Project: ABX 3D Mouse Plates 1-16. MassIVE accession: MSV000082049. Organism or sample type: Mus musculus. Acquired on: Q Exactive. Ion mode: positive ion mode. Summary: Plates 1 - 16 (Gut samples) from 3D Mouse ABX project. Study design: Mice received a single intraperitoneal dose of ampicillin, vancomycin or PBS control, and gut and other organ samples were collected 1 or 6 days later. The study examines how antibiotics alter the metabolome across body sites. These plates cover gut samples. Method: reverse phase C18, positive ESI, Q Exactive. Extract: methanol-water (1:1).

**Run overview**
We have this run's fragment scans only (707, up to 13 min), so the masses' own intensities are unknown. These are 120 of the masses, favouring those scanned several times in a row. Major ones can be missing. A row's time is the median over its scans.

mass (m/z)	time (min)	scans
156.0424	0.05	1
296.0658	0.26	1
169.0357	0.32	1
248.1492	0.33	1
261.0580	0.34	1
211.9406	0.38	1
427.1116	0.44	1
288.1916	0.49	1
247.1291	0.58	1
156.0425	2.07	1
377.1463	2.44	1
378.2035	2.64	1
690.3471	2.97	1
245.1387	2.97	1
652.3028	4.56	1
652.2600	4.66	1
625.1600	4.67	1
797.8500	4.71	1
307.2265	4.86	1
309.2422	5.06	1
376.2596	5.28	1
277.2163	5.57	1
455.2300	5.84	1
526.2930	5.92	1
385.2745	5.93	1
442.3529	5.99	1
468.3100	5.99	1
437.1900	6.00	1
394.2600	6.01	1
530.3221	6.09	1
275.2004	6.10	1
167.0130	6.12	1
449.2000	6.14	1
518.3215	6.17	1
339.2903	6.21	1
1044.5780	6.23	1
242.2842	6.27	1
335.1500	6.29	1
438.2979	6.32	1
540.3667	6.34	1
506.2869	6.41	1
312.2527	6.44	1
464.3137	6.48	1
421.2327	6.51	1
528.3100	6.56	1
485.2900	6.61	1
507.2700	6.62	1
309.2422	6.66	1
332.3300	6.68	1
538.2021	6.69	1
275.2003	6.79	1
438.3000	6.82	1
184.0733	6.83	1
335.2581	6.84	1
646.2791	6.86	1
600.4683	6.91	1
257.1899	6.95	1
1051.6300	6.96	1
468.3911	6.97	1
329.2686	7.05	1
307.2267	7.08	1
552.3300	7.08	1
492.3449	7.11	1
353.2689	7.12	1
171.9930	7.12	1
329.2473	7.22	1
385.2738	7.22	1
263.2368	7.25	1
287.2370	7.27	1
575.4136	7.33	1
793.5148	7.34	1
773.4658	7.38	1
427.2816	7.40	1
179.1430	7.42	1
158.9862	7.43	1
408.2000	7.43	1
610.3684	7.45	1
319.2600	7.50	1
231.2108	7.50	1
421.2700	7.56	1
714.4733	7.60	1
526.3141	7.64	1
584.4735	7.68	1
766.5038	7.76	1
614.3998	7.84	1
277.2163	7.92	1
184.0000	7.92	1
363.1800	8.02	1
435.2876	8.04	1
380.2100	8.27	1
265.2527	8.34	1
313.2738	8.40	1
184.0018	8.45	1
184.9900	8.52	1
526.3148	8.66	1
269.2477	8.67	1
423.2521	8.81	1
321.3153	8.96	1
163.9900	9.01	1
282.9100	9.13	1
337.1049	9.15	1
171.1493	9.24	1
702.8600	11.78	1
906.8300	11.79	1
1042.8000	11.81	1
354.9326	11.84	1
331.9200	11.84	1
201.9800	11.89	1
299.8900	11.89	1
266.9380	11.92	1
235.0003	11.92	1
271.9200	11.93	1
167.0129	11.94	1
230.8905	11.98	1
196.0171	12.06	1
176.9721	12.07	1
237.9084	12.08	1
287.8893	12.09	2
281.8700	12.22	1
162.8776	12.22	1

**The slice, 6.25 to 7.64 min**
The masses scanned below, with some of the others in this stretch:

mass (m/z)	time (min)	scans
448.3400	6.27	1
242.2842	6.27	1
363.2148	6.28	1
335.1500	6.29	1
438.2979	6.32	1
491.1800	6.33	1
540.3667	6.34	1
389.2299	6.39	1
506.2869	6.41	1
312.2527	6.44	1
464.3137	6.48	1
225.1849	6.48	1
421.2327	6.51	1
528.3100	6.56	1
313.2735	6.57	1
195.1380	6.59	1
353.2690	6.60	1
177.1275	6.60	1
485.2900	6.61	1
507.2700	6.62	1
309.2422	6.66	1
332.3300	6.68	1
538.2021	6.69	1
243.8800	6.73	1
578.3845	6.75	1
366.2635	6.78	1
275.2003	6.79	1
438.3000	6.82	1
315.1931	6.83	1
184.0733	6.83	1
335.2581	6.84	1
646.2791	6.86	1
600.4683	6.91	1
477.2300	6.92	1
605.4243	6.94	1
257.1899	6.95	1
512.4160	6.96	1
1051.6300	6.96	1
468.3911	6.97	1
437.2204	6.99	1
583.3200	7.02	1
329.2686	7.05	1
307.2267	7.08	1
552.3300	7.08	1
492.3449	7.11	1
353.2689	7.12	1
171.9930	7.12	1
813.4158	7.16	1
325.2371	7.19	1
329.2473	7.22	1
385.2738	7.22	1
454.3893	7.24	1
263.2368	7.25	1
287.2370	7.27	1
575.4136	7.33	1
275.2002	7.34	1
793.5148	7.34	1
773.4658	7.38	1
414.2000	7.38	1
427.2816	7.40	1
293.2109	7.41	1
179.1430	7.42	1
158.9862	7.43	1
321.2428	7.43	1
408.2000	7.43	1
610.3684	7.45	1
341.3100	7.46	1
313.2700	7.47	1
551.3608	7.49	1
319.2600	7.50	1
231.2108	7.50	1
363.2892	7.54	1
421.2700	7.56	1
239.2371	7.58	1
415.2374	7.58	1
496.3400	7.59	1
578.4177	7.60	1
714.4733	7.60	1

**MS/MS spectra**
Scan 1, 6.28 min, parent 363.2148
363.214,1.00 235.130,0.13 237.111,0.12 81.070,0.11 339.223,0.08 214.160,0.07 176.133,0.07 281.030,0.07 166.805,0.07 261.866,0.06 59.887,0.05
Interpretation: Ion formula probably C19H32NaO5+. This scan alone may not settle the call.

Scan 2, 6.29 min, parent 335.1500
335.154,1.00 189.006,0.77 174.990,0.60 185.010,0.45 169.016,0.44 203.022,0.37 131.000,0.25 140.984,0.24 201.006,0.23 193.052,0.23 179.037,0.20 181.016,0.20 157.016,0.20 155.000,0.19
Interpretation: Probably not a sample metabolite as such: nickel adduct ion, NiC16H27N3O+. Confidence 0.84.

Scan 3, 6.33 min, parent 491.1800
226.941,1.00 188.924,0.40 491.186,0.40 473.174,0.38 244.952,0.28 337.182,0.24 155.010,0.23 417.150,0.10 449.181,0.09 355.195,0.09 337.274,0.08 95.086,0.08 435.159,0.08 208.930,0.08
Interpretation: Fragments with one fitting formula: 95.086 C7H11+. No confident formula. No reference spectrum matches.

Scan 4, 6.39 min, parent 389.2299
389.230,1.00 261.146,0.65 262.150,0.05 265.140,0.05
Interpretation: Ion formula probably C21H34NaO5+. Confidence 0.69.
Peak formulas, by exact mass: m/z 261.146 C14H22NaO3+ | m/z 389.230 C21H34NaO5+ precursor

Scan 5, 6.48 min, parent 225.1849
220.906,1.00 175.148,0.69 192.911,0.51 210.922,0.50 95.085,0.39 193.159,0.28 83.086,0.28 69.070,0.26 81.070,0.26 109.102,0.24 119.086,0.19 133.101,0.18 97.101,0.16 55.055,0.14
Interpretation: Ion formula C14H25O2+; adduct and structure open. Confidence 0.98.
Peak formulas, by exact mass: m/z 55.055 C4H7+ | m/z 69.070 C5H9+ | m/z 81.070 C6H9+ | m/z 83.086 C6H11+ | m/z 95.085 C7H11+ | m/z 97.101 C7H13+ | m/z 109.102 C8H13+ | m/z 119.086 C9H11+ | m/z 175.148 C13H19+ | m/z 193.159 C13H21O+ loss of CH4O

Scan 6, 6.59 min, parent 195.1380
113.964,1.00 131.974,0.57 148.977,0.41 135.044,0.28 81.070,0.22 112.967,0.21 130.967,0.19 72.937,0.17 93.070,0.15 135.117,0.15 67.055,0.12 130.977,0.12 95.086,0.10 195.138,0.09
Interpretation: Likely formula C12H18O2 ([M+H]+, ion C12H19O2+). Much of the strong signal is not assigned to this ion.

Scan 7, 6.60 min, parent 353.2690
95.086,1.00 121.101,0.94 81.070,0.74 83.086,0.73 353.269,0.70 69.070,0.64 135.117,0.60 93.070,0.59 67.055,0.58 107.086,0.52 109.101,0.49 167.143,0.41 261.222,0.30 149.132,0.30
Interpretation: Ion formula C21H37O4+; adduct and structure open. This scan alone may not settle the call. Confidence 0.96.
Peak formulas, by exact mass: m/z 67.055 C5H7+ | m/z 69.070 C5H9+ | m/z 81.070 C6H9+ | m/z 83.086 C6H11+ | m/z 93.070 C7H9+ | m/z 95.086 C7H11+ | m/z 107.086 C8H11+ | m/z 109.101 C8H13+ | m/z 121.101 C9H13+ | m/z 135.117 C10H15+ | m/z 149.132 C11H17+ | m/z 167.143 C11H19O+ | m/z 261.222 C18H29O+ loss of C3H8O3 | m/z 353.269 C21H37O4+ precursor

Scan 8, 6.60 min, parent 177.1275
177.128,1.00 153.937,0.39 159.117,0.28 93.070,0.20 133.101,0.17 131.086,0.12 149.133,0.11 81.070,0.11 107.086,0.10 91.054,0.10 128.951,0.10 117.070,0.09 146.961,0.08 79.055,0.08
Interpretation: Elutes with scan 6, and the two masses fit one molecule, C12H18O2, as [M+H]+ there and [M+H-H2O]+ here. So this ion is probably C12H17O+.
Peak formulas, by exact mass: m/z 79.055 C6H7+ loss of C6H10O | m/z 81.070 C6H9+ loss of C6H8O | m/z 91.054 C7H7+ loss of C5H10O | m/z 93.070 C7H9+ loss of C5H8O | m/z 107.086 C8H11+ loss of C4H6O | m/z 117.070 C9H9+ loss of C3H8O | m/z 131.086 C10H11+ loss of C2H6O | m/z 133.101 C10H13+ loss of C2H4O | m/z 149.133 C11H17+ loss of CO | m/z 159.117 C12H15+ loss of H2O | m/z 177.128 C12H17O+ precursor

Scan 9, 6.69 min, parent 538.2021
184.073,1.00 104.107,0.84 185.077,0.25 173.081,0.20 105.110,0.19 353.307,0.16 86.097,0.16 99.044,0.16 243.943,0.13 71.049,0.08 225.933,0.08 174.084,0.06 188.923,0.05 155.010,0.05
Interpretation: Fragments with one fitting formula: 104.107 C5H14NO+, 99.044 C5H7O2+, 86.097 C5H12N+, 71.049 C4H7O+. No confident formula. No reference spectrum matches.

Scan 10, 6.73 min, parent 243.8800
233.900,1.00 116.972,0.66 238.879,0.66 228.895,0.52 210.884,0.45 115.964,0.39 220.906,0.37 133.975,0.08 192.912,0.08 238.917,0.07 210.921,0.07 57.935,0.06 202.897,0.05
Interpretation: Likely inorganic or metal-containing ion. Confidence 0.80.

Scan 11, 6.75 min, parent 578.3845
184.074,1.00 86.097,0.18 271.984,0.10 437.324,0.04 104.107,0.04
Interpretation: Likely formula C29H56NO8P ([M+H]+, ion C29H57NO8P+). Confidence 0.81. Class: Glycerophospholipids.
Peak formulas, by exact mass: m/z 86.097 C5H12N+ | m/z 104.107 C5H14NO+ | m/z 184.074 C5H15NO4P+

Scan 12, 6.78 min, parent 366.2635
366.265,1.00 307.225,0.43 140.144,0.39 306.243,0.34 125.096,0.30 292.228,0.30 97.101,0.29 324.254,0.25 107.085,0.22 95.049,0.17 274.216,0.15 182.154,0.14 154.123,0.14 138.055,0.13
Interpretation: Ion formula C21H36NO4+; adduct and structure open. Confidence 0.99.
Peak formulas, by exact mass: m/z 95.049 C6H7O+ | m/z 97.101 C7H13+ | m/z 107.085 C8H11+ | m/z 125.096 C8H13O+ | m/z 138.055 C7H8NO2+ | m/z 140.144 C9H18N+ | m/z 154.123 C9H16NO+ | m/z 182.154 C11H20NO+ | m/z 274.216 C18H28NO+ loss of C3H8O3 | m/z 292.228 C18H30NO2+ loss of C3H6O2 | m/z 306.243 C19H32NO2+ loss of C2H4O2 | m/z 324.254 C19H34NO3+ loss of C2H2O | m/z 366.265 C21H36NO4+ precursor

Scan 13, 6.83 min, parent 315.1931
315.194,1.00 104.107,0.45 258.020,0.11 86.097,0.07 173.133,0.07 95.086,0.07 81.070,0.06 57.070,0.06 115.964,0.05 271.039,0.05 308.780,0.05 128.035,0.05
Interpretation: Fragments with one fitting formula: 104.107 C5H14NO+, 95.086 C7H11+, 86.097 C5H12N+, 81.070 C6H9+, 57.070 C4H9+. No confident formula. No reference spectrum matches.

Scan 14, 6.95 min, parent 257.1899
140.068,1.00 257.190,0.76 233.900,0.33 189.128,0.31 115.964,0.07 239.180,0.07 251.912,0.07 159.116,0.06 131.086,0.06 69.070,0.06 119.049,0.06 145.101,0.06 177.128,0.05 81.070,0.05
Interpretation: Likely formula C18H24O ([M+H]+, ion C18H25O+). Much of the strong signal is not assigned to this ion.

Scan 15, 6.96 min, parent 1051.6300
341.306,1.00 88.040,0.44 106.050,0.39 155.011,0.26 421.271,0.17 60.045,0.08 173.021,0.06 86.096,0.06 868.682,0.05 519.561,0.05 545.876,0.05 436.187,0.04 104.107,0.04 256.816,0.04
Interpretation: Fragments with one fitting formula: 106.050 C3H8NO3+, 88.040 C3H6NO2+, 86.096 C5H12N+, 60.045 C2H6NO+. No confident formula. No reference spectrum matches.

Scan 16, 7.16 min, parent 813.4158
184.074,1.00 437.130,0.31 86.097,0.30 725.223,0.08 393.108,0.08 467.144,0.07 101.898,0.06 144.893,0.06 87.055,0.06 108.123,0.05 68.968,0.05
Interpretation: Fragments with one fitting formula: 87.055 C3H7N2O+, 86.097 C5H12N+. No confident formula. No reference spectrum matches.

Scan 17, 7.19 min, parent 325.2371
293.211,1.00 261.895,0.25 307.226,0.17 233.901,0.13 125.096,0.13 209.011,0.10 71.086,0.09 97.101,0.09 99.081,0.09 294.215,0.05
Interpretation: Tentatively the lipid FA 18:3;O2 methyl ester (C19H32O4, [M+H]+). Confidence 0.64.
Peak formulas, by exact mass: m/z 71.086 C5H11+ | m/z 97.101 C7H13+ | m/z 99.081 C6H11O+ | m/z 125.096 C8H13O+ | m/z 293.211 C18H29O3+ loss of CH4O | m/z 307.226 C19H31O3+ loss of H2O

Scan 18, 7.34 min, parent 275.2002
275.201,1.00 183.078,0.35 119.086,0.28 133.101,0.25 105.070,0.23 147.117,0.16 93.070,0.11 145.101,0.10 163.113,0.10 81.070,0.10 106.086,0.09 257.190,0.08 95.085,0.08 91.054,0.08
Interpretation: Precursor loses H2O to 257.190. Fragments with one fitting formula: 163.113 C11H15O+, 147.117 C11H15+, 145.101 C11H13+, 133.101 C10H13+, 119.086 C9H11+, 105.070 C8H9+, 95.085 C7H11+, 93.070 C7H9+, 91.054 C7H7+, 81.070 C6H9+. No confident formula. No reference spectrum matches.

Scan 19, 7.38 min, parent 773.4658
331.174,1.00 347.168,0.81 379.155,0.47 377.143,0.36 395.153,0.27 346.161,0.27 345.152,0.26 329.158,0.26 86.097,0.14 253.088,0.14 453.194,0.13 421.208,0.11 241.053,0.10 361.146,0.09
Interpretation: Fragments with one fitting formula: 86.097 C5H12N+. No confident formula. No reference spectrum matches.

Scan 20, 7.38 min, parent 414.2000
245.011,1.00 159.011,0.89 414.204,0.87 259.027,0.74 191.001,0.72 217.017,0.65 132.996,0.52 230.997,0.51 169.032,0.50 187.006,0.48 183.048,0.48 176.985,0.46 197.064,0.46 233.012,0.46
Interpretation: Probably not a sample metabolite as such: calcium adduct ion, CaC15H36NO9+. Confidence 0.60.

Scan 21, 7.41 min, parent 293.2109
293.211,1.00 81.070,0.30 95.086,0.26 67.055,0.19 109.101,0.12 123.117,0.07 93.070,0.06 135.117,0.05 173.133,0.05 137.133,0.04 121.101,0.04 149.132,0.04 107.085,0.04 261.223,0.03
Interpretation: Ion formula C18H29O3+; adduct and structure open. Confidence 1.00. Class: Fatty Acyls.
Peak formulas, by exact mass: m/z 67.055 C5H7+ | m/z 81.070 C6H9+ | m/z 93.070 C7H9+ | m/z 95.086 C7H11+ | m/z 107.085 C8H11+ | m/z 109.101 C8H13+ | m/z 121.101 C9H13+ | m/z 123.117 C9H15+ | m/z 135.117 C10H15+ | m/z 137.133 C10H17+ | m/z 149.132 C11H17+ | m/z 173.133 C13H17+ | m/z 293.211 C18H29O3+ precursor

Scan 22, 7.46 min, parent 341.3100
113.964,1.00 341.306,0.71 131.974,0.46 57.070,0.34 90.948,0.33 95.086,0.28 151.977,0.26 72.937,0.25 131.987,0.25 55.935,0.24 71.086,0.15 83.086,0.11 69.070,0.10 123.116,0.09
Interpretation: Fragments with one fitting formula: 95.086 C7H11+, 83.086 C6H11+, 71.086 C5H11+, 69.070 C5H9+, 57.070 C4H9+. No confident formula. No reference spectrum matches.

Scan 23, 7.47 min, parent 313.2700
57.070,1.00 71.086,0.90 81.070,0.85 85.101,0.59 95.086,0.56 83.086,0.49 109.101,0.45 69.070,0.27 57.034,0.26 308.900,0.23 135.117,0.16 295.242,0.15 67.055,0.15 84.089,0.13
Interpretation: Fragments with one fitting formula: 109.101 C8H13+, 95.086 C7H11+, 85.101 C6H13+, 83.086 C6H11+, 81.070 C6H9+, 71.086 C5H11+, 69.070 C5H9+, 67.055 C5H7+, 57.070 C4H9+, 57.034 C3H5O+. No confident formula. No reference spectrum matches.

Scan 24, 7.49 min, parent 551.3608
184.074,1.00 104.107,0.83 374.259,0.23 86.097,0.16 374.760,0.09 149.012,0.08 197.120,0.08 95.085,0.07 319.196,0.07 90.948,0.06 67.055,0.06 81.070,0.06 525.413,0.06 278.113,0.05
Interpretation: Fragments with one fitting formula: 104.107 C5H14NO+, 95.085 C7H11+, 86.097 C5H12N+, 81.070 C6H9+, 67.055 C5H7+. No confident formula. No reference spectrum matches.

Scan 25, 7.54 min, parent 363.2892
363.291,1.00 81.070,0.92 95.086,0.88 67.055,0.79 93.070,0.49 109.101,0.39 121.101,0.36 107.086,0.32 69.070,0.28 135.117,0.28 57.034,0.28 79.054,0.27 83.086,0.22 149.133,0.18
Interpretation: Ion formula C23H39O3+; adduct and structure open. Confidence 1.00.
Peak formulas, by exact mass: m/z 57.034 C3H5O+ | m/z 67.055 C5H7+ | m/z 69.070 C5H9+ | m/z 79.054 C6H7+ | m/z 81.070 C6H9+ | m/z 83.086 C6H11+ | m/z 93.070 C7H9+ | m/z 95.086 C7H11+ | m/z 107.086 C8H11+ | m/z 109.101 C8H13+ | m/z 121.101 C9H13+ | m/z 135.117 C10H15+ | m/z 149.133 C11H17+ | m/z 363.291 C23H39O3+ precursor

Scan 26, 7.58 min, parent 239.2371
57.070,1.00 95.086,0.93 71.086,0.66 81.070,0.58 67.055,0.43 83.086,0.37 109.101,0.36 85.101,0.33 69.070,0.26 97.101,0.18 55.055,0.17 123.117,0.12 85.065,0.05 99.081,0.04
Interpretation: Ion formula C16H31O+; adduct and structure open. Confidence 1.00. Class: Fatty Acyls.
Peak formulas, by exact mass: m/z 55.055 C4H7+ | m/z 57.070 C4H9+ | m/z 67.055 C5H7+ | m/z 69.070 C5H9+ | m/z 71.086 C5H11+ | m/z 81.070 C6H9+ | m/z 83.086 C6H11+ | m/z 85.065 C5H9O+ | m/z 85.101 C6H13+ | m/z 95.086 C7H11+ | m/z 97.101 C7H13+ | m/z 99.081 C6H11O+ | m/z 109.101 C8H13+ | m/z 123.117 C9H15+

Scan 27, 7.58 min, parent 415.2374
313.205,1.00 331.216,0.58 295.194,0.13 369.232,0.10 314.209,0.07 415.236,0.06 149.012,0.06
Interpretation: Ranked ion formulas (unconfirmed): C19H35N4O4S+, score 0.24. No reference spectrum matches.

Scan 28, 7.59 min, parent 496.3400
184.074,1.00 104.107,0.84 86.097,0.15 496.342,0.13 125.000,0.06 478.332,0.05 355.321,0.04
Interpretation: Fragments are those of a lysophosphatidylcholine. Mass fits LPC 16:0, C24H50NO7P, as [M+H]+.
Peak formulas, by exact mass: m/z 86.097 C5H12N+ | m/z 104.107 C5H14NO+ | m/z 125.000 C2H6O4P+ | m/z 184.074 C5H15NO4P+ | m/z 355.321 C22H43O3+ | m/z 478.332 C24H49NO6P+ loss of H2O | m/z 496.342 C24H51NO7P+ precursor

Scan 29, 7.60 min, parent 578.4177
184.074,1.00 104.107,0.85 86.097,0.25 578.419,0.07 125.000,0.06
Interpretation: [M+H]+ of LPC 22:1, C30H60NO7P (rule-based lipid annotation).
Peak formulas, by exact mass: m/z 86.097 C5H12N+ | m/z 104.107 C5H14NO+ | m/z 125.000 C2H6O4P+ | m/z 184.074 C5H15NO4P+ | m/z 578.419 C30H61NO7P+ precursor

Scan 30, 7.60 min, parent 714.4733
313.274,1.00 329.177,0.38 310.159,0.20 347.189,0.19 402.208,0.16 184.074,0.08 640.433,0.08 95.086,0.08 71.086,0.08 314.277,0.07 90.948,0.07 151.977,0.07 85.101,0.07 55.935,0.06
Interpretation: Fragments with one fitting formula: 95.086 C7H11+, 85.101 C6H13+, 71.086 C5H11+. No confident formula. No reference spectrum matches.

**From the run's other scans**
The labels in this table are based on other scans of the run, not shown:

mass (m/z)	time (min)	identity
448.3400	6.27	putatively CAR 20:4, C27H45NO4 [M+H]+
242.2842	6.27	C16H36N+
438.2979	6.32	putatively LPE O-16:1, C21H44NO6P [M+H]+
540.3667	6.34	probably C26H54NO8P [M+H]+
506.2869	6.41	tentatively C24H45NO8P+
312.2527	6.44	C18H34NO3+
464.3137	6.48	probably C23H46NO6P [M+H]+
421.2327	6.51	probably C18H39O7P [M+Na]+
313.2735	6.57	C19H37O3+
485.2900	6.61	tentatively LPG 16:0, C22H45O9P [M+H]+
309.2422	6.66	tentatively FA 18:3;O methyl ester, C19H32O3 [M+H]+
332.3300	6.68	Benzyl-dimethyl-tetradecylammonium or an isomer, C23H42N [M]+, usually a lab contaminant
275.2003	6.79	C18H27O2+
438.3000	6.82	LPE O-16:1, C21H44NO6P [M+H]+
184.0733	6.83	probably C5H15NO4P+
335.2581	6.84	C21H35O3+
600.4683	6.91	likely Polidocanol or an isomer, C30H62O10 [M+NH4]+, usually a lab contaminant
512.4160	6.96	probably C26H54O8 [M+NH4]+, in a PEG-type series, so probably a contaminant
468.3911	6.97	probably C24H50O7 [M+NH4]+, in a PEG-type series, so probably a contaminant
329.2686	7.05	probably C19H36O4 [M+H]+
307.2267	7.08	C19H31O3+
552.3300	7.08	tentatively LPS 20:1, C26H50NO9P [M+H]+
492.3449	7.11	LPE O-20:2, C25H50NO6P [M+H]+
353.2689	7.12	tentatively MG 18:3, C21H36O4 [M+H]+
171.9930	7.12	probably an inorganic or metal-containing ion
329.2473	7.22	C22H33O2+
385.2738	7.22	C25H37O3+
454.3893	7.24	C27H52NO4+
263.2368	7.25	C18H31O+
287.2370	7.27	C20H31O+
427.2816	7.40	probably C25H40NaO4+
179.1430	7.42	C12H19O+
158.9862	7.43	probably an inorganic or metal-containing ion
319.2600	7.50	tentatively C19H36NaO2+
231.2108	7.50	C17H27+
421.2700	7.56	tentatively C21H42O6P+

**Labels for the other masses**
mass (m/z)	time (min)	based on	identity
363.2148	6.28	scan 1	tentatively C19H32NaO5+
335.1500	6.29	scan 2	probably a nickel adduct ion
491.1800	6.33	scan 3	no label
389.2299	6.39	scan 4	tentatively C21H34NaO5+
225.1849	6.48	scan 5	C14H25O2+
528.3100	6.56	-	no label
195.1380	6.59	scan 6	probably C12H18O2 [M+H]+ (the spectrum may be mixed)
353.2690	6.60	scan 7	probably C21H37O4+
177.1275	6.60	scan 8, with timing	probably [M+H-H2O]+ of the molecule that gives 195.1380 (C12H18O2)
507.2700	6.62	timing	probably [M+Na]+ of the molecule that gives 485.2900 (tentatively LPG 16:0)
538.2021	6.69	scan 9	no label
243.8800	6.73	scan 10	probably an inorganic or metal-containing ion
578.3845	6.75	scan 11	probably C29H56NO8P [M+H]+
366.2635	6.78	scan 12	C21H36NO4+
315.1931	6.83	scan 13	no label
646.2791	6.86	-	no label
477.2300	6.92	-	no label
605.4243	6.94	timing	probably [M+Na]+ of the molecule that gives 600.4683 (likely Polidocanol or an isomer), usually a lab contaminant
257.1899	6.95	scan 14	probably C18H24O [M+H]+ (the spectrum may be mixed)
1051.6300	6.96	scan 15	no label
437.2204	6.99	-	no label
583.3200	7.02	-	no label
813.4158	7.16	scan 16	no label
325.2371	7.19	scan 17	tentatively FA 18:3;O2 methyl ester, C19H32O4 [M+H]+
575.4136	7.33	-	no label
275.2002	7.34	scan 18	no label
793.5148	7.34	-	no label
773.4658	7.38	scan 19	no label
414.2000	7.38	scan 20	probably a calcium adduct ion
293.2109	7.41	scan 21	C18H29O3+
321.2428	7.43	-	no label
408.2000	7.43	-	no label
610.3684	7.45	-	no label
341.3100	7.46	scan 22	no label
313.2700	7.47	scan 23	no label
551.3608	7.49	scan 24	no label
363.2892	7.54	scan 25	C23H39O3+
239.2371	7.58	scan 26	C16H31O+
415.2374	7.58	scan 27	no label
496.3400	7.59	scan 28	LPC 16:0, C24H50NO7P [M+H]+
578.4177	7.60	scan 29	LPC 22:1, C30H60NO7P [M+H]+
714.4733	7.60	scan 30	no label

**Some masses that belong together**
- At 6.59 min, 2 masses probably come from one molecule, C12H18O2: 195.1380 [M+H]+ and 177.1275 [M+H-H2O]+.
- At 6.61 min, 2 masses probably come from one molecule, tentatively LPG 16:0 (C22H45O9P): 485.2900 [M+H]+ and 507.2700 [M+Na]+.
- At 6.91 min, 2 masses probably come from one molecule, likely Polidocanol or an isomer (C30H62O10), usually a lab contaminant: 600.4683 [M+NH4]+ and 605.4243 [M+Na]+.